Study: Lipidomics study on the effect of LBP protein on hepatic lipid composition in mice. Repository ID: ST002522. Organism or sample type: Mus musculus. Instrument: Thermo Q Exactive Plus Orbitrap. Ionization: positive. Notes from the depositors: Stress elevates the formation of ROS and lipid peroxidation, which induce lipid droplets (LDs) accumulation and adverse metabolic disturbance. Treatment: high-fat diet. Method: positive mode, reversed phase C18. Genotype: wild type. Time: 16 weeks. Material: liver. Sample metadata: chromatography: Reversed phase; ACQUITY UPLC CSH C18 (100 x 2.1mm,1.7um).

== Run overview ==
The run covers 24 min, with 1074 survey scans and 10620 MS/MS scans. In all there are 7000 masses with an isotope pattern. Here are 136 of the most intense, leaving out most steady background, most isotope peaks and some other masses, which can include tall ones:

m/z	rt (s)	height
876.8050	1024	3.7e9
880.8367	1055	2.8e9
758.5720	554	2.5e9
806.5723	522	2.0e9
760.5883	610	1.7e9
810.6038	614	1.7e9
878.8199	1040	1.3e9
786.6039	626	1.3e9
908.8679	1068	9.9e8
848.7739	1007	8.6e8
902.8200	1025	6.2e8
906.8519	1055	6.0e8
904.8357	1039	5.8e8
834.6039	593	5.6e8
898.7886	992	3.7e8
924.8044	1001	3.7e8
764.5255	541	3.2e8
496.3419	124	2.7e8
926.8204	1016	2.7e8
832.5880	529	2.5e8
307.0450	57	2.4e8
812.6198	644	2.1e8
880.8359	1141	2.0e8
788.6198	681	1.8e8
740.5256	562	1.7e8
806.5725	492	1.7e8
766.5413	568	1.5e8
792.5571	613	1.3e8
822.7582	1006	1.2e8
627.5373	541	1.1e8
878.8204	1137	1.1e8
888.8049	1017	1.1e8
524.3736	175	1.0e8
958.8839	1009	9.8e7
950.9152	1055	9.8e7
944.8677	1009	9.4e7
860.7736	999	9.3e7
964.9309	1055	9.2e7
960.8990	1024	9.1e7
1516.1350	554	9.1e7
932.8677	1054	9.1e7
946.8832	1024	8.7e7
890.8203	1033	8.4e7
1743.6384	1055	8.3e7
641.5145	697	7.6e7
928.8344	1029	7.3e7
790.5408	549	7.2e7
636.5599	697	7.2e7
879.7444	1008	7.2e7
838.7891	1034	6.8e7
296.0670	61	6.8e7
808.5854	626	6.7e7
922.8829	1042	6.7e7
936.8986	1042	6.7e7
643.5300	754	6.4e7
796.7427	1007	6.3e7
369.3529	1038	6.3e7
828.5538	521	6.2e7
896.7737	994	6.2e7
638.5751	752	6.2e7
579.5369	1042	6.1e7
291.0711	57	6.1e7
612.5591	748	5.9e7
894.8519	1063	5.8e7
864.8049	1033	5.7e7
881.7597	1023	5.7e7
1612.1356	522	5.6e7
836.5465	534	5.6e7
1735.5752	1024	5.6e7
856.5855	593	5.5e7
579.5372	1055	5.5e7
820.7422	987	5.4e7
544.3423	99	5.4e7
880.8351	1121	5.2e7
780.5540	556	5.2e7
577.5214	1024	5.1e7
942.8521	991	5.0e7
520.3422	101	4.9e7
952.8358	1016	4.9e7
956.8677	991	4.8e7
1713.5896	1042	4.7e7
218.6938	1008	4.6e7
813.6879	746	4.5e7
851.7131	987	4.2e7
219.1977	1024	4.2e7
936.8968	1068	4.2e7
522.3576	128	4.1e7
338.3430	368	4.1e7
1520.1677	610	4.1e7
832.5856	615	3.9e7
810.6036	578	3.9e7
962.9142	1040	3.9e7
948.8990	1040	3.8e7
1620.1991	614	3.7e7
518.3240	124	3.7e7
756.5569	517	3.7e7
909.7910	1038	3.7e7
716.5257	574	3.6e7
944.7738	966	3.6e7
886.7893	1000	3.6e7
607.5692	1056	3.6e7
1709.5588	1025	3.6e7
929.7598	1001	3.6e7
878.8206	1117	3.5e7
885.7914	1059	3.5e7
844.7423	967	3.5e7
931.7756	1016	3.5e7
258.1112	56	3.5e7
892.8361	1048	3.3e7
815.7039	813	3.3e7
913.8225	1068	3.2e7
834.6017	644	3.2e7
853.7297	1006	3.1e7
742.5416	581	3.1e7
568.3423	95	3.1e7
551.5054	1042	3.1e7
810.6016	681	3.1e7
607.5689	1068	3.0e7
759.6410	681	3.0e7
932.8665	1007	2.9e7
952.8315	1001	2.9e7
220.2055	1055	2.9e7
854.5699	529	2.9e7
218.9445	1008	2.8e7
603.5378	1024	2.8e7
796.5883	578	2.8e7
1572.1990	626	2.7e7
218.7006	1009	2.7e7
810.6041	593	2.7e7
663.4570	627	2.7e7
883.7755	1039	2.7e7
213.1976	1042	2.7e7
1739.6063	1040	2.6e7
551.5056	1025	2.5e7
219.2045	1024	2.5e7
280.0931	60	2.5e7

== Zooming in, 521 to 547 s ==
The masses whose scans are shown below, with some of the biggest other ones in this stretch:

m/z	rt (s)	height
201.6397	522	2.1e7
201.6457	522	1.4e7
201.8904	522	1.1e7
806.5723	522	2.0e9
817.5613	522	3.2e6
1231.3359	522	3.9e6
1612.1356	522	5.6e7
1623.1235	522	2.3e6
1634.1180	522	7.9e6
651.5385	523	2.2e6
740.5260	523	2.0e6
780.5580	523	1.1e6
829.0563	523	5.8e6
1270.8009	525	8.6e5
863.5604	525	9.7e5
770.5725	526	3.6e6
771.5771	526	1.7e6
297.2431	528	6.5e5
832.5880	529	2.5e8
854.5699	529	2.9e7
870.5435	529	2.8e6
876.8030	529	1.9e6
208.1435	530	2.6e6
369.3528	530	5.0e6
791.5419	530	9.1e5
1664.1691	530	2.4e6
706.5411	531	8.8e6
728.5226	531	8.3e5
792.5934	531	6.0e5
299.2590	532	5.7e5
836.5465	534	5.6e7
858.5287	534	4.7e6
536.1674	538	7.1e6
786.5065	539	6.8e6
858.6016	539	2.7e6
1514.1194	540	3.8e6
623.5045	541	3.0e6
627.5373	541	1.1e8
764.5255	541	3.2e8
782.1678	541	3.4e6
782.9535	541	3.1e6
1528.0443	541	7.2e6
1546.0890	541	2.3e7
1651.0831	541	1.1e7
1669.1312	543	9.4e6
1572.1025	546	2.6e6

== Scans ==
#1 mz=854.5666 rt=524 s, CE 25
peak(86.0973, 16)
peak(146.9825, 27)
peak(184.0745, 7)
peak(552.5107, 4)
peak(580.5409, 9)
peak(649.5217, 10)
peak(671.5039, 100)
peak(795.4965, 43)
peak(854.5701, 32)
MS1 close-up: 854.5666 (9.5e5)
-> Likely formula C48H82NO8P ([M+Na]+, ion C48H82NNaO8P+).
Peaks:
  86.0973 = C5H12N+
  146.9825 = C2H5NaO4P+
  671.5039 = C36H73NaO7P+
  854.5701 = C48H82NNaO8P+ (precursor)

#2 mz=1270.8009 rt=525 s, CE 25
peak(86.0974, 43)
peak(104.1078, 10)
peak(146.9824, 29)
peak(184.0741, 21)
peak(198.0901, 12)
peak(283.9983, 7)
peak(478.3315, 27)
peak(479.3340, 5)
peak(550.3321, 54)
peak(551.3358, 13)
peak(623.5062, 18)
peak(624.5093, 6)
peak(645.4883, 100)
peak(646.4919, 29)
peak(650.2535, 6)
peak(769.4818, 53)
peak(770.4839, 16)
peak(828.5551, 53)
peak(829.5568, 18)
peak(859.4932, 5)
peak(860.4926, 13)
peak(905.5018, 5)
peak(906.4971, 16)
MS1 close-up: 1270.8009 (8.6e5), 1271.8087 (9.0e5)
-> Low-mass fragments fit 104.1078 C5H14NO+, 86.0974 C5H12N+. No confident formula. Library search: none.

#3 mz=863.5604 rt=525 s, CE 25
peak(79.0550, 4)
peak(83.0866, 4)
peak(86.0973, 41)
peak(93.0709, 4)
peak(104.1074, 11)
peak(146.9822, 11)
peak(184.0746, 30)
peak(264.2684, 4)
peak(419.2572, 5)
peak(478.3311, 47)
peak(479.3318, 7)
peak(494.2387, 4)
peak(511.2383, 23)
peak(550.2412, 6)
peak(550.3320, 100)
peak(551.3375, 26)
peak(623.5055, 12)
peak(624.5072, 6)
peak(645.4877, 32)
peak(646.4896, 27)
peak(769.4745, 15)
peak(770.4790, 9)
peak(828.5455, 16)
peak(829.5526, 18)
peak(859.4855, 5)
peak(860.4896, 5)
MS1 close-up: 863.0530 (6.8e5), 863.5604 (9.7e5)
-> Low-mass fragments fit 104.1074 C5H14NO+, 86.0973 C5H12N+. No confident formula. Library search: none.

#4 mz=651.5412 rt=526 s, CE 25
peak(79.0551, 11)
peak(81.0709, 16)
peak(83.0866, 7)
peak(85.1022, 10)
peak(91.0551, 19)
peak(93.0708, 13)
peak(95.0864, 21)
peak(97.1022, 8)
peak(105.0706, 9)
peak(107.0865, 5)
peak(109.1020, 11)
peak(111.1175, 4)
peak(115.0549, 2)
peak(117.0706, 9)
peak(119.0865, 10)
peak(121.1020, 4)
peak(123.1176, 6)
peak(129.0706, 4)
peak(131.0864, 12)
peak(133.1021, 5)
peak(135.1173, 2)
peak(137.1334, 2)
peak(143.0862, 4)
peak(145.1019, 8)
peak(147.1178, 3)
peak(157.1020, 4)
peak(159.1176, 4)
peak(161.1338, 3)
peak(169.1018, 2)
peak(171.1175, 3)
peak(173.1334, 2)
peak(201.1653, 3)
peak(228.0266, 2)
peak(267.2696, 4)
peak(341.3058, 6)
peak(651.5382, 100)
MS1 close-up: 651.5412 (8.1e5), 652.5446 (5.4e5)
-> Likely formula C43H72O5 ([M+H-H2O]+, ion C43H71O4+).
Peaks:
  79.0551 = C6H7+
  81.0709 = C6H9+
  83.0866 = C6H11+
  85.1022 = C6H13+
  91.0551 = C7H7+
  93.0708 = C7H9+
  95.0864 = C7H11+
  97.1022 = C7H13+
  105.0706 = C8H9+
  107.0865 = C8H11+
  109.1020 = C8H13+
  111.1175 = C8H15+
  115.0549 = C9H7+
  117.0706 = C9H9+
  119.0865 = C9H11+
  121.1020 = C9H13+
  123.1176 = C9H15+
  129.0706 = C10H9+
  131.0864 = C10H11+
  133.1021 = C10H13+
  135.1173 = C10H15+
  137.1334 = C10H17+
  143.0862 = C11H11+
  145.1019 = C11H13+
  147.1178 = C11H15+
  157.1020 = C12H13+
  159.1176 = C12H15+
  161.1338 = C12H17+
  169.1018 = C13H13+
  171.1175 = C13H15+
  173.1334 = C13H17+
  201.1653 = C15H21+
  267.2696 = C18H35O+
  651.5382 = C43H71O4+ (precursor)

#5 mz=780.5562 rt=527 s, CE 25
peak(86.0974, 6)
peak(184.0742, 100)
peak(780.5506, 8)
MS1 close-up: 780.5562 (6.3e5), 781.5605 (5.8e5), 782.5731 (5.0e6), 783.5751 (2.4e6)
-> Likely formula C44H78NO8P ([M+H]+, ion C44H79NO8P+).
Peaks:
  86.0974 = C5H12N+
  184.0742 = C5H15NO4P+

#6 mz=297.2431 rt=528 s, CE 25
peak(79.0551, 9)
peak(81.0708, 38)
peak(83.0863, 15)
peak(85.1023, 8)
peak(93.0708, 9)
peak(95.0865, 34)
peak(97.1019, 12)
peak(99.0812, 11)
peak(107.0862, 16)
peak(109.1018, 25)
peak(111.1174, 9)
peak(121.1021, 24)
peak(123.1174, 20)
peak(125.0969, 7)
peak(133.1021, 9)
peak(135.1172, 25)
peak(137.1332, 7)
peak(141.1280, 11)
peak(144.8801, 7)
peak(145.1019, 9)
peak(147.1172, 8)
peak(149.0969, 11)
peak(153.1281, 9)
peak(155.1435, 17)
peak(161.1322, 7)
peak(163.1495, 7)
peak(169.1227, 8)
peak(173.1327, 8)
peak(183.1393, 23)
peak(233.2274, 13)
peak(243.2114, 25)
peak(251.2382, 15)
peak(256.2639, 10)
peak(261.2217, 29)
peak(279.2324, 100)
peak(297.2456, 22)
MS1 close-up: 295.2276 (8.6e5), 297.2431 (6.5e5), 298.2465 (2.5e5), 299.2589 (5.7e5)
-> Composition C18H33O3+; not identified further.
Peaks:
  79.0551 = C6H7+
  81.0708 = C6H9+
  83.0863 = C6H11+
  85.1023 = C6H13+
  93.0708 = C7H9+
  95.0865 = C7H11+
  97.1019 = C7H13+
  99.0812 = C6H11O+
  107.0862 = C8H11+
  109.1018 = C8H13+
  111.1174 = C8H15+
  121.1021 = C9H13+
  123.1174 = C9H15+
  125.0969 = C8H13O+
  133.1021 = C10H13+
  135.1172 = C10H15+
  137.1332 = C10H17+
  141.1280 = C9H17O+
  145.1019 = C11H13+
  147.1172 = C11H15+
  149.0969 = C10H13O+
  153.1281 = C10H17O+
  155.1435 = C10H19O+
  163.1495 = C12H19+
  183.1393 = C11H19O2+
  233.2274 = C17H29+ (CH2O2 + H2O lost)
  251.2382 = C17H31O+ (CH2O2 lost)
  297.2456 = C18H33O3+ (precursor)

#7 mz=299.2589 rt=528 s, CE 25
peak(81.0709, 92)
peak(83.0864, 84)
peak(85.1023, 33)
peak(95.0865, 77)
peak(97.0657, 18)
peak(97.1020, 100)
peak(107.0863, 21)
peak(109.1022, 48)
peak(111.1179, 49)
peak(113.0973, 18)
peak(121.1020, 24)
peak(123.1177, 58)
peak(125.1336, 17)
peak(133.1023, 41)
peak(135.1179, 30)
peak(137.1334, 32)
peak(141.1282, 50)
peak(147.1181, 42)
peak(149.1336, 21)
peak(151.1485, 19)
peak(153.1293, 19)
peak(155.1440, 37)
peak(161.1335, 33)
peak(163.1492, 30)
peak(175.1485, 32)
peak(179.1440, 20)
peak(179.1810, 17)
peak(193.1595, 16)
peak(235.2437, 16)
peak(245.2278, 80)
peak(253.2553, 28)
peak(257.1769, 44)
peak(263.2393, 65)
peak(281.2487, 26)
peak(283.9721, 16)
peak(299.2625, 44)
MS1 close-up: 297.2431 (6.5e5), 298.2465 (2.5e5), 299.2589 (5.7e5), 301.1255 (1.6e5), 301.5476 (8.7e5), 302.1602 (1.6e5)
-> Composition C18H35O3+; not identified further.
Peaks:
  81.0709 = C6H9+
  83.0864 = C6H11+
  85.1023 = C6H13+
  95.0865 = C7H11+
  97.0657 = C6H9O+
  97.1020 = C7H13+
  107.0863 = C8H11+
  109.1022 = C8H13+
  111.1179 = C8H15+
  113.0973 = C7H13O+
  121.1020 = C9H13+
  123.1177 = C9H15+
  125.1336 = C9H17+
  133.1023 = C10H13+
  135.1179 = C10H15+
  137.1334 = C10H17+
  141.1282 = C9H17O+
  147.1181 = C11H15+
  149.1336 = C11H17+
  151.1485 = C11H19+
  153.1293 = C10H17O+
  155.1440 = C10H19O+
  161.1335 = C12H17+
  163.1492 = C12H19+
  179.1810 = C13H23+
  235.2437 = C17H31+ (CH2O2 + H2O lost)
  245.2278 = C18H29+ (3 H2O lost)
  253.2553 = C17H33O+ (CH2O2 lost)
  263.2393 = C18H31O+ (2 H2O lost)
  299.2625 = C18H35O3+ (precursor)

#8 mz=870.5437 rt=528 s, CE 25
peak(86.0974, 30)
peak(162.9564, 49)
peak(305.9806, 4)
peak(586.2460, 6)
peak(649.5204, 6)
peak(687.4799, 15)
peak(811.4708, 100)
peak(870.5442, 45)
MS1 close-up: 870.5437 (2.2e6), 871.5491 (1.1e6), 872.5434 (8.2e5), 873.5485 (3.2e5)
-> Appears at about the same time as scan 1, and together they fit one molecule, C48H82NO8P, as [M+Na]+ there and [M+K]+ here. That would make the ion C48H82KNO8P+.

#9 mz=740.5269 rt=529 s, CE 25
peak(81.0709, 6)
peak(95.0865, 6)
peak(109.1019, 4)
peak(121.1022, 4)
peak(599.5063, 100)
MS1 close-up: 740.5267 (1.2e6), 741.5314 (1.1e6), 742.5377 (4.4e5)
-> phosphatidylethanolamine; PE 36:4; C41H74NO8P; [M+H]+.
Peaks:
  81.0709 = C6H9+
  95.0865 = C7H11+
  109.1019 = C8H13+
  121.1022 = C9H13+
  599.5063 = C39H67O4+

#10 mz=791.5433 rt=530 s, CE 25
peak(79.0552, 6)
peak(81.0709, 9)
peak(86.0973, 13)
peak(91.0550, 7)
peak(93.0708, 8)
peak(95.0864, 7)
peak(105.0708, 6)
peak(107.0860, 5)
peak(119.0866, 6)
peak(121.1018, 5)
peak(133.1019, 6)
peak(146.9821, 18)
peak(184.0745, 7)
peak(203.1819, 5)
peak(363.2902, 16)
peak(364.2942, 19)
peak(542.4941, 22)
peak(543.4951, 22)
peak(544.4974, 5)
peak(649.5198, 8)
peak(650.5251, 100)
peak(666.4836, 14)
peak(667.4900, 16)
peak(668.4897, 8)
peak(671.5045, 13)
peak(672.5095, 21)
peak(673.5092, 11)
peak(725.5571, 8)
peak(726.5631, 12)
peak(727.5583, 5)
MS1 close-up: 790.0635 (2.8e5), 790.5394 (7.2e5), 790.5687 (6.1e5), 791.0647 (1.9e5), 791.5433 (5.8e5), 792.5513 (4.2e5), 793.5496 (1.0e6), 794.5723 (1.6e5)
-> Composition C45H77NO8P+; not identified further. What was isolated is the M+1 isotope of that ion.

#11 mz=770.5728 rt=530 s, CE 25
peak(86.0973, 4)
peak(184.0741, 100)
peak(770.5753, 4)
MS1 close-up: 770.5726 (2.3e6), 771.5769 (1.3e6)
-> Composition C43H81NO8P+; not identified further.
Peaks:
  86.0973 = C5H12N+
  184.0741 = C5H15NO4P+
  770.5753 = C43H81NO8P+ (precursor)

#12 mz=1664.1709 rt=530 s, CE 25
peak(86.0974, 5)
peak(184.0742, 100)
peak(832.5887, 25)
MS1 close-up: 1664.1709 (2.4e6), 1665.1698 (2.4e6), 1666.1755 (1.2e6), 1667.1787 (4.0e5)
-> Elutes with scan 1, and together they fit one molecule, C48H82NO8P, as [M+Na]+ there and [2M+H]+ here. Probably PC 40:7, C48H82NO8P, as [2M+H]+. Another ion of the same compound would help confirm this.
Peaks:
  86.0974 = C5H12N+
  184.0742 = C5H15NO4P+

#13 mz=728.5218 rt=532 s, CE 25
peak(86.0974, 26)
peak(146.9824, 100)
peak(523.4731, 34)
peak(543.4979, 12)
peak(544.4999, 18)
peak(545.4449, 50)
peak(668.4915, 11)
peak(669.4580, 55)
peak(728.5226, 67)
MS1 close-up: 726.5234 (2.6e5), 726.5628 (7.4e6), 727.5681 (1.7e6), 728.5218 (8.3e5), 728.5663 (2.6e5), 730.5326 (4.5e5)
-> Ion formula probably C38H76NNaO8P+. This scan alone may not settle the call.
Peaks:
  86.0974 = C5H12N+
  146.9824 = C2H5NaO4P+
  523.4731 = C31H64NaO4+
  544.4999 = C32H66NO5+
  728.5226 = C38H76NNaO8P+ (precursor)

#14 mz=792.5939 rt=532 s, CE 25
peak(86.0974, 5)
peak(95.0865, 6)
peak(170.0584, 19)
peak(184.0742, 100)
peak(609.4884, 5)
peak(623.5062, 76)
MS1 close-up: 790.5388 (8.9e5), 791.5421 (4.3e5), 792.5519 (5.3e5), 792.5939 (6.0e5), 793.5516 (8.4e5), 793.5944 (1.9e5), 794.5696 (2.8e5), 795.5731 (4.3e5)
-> Probably PC O-38:6, C46H82NO7P, as [M+H]+.
Peaks:
  86.0974 = C5H12N+
  95.0865 = C7H11+
  170.0584 = C4H13NO4P+
  184.0742 = C5H15NO4P+
  609.4884 = C33H70O7P+
  623.5062 = C34H72O7P+

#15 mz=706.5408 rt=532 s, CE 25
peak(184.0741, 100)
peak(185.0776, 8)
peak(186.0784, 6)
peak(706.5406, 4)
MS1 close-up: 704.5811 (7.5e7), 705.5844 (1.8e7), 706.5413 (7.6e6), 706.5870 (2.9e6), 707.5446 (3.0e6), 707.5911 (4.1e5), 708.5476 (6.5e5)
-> Fragments are those of a phosphatidylcholine. Mass fits PC 30:0, C38H76NO8P, as [M+H]+. Sum composition; the individual chains are not resolved.
Peaks:
  184.0741 = C5H15NO4P+
  186.0784 = C8H12NO4+
  706.5406 = C38H77NO8P+ (precursor)

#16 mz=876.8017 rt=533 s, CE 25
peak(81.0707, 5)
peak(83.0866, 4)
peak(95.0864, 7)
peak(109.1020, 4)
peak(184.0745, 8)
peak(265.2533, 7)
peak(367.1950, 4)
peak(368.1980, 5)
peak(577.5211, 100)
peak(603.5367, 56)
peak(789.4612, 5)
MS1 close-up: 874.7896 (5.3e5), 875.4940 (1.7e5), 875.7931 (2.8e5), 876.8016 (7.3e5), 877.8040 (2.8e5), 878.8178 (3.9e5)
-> triacylglycerol; TG 52:2; C55H102O6; [M+NH4]+.
Peaks:
  81.0707 = C6H9+
  83.0866 = C6H11+
  95.0864 = C7H11+
  109.1020 = C8H13+

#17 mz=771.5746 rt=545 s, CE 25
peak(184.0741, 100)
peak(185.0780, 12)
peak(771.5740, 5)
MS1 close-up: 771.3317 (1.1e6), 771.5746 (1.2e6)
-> [M+H]+ of PE 38:3, C43H80NO8P. What was isolated is the M+1 isotope of that ion.

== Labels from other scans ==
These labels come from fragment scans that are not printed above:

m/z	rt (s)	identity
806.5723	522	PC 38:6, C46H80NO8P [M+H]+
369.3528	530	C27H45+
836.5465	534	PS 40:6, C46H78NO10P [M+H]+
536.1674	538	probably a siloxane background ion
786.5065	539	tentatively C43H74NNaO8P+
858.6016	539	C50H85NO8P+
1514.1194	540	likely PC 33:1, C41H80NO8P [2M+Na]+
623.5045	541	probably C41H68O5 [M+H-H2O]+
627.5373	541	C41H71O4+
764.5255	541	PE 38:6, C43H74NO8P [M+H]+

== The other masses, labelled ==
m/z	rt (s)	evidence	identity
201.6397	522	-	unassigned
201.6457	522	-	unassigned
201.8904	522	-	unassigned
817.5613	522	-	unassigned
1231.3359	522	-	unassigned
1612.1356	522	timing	probably [2M+H]+ of the molecule that gives 806.5723 (PC 38:6)
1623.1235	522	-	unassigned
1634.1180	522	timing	probably [2M+Na]+ of the molecule that gives 806.5723 (PC 38:6)
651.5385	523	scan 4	probably C43H72O5 [M+H-H2O]+
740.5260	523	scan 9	PE 36:4, C41H74NO8P [M+H]+
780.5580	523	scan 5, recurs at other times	probably C44H78NO8P [M+H]+ (perhaps background, or a peak's tail)
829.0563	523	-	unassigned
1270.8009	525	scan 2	unassigned
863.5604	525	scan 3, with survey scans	probably an isotope peak of 863.0534
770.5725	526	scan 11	C43H81NO8P+
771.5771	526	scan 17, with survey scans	probably an isotope peak of 770.5725
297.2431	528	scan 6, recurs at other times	C18H33O3+ (perhaps background, or a peak's tail)
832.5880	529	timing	probably [M+H]+ of the molecule that gives 1664.1691 (likely PC 40:7)
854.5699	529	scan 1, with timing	probably [M+Na]+ of the molecule that gives 1664.1691 (likely PC 40:7)
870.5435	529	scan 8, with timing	probably [M+K]+ of the molecule that gives 1664.1691 (likely PC 40:7)
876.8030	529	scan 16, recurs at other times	TG 52:2, C55H102O6 [M+NH4]+ (perhaps background, or a peak's tail)
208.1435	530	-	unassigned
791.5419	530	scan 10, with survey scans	probably an isotope peak of 790.5389
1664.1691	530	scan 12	likely PC 40:7, C48H82NO8P [2M+H]+
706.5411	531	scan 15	PC 30:0, C38H76NO8P [M+H]+
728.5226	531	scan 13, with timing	probably [M+Na]+ of the molecule that gives 706.5411 (PC 30:0)
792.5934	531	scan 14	likely PC O-38:6, C46H82NO7P [M+H]+
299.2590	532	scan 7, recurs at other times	C18H35O3+ (perhaps background, or a peak's tail)
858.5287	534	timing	probably [M+Na]+ of the molecule that gives 836.5465 (PS 40:6)
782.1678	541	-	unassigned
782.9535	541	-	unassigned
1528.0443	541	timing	probably [2M+H]+ of the molecule that gives 764.5255 (PE 38:6)
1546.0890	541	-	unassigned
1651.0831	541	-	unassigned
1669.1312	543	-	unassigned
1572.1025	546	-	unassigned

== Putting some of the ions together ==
- At 522 s, 3 masses probably come from one molecule, PC 38:6 (C46H80NO8P): 806.5723 [M+H]+, 1612.1356 [2M+H]+ and 1634.1180 [2M+Na]+.
- At 530 s, 4 masses probably come from one molecule, likely PC 40:7 (C48H82NO8P): 1664.1691 [2M+H]+, 832.5880 [M+H]+, 854.5699 [M+Na]+ and 870.5435 [M+K]+.
- At 531 s, 2 masses probably come from one molecule, PC 30:0 (C38H76NO8P): 706.5411 [M+H]+ and 728.5226 [M+Na]+.
- At 534 s, 2 masses probably come from one molecule, PS 40:6 (C46H78NO10P): 836.5465 [M+H]+ and 858.5287 [M+Na]+.
- At 541 s, 2 masses probably come from one molecule, PE 38:6 (C43H74NO8P): 764.5255 [M+H]+ and 1528.0443 [2M+H]+.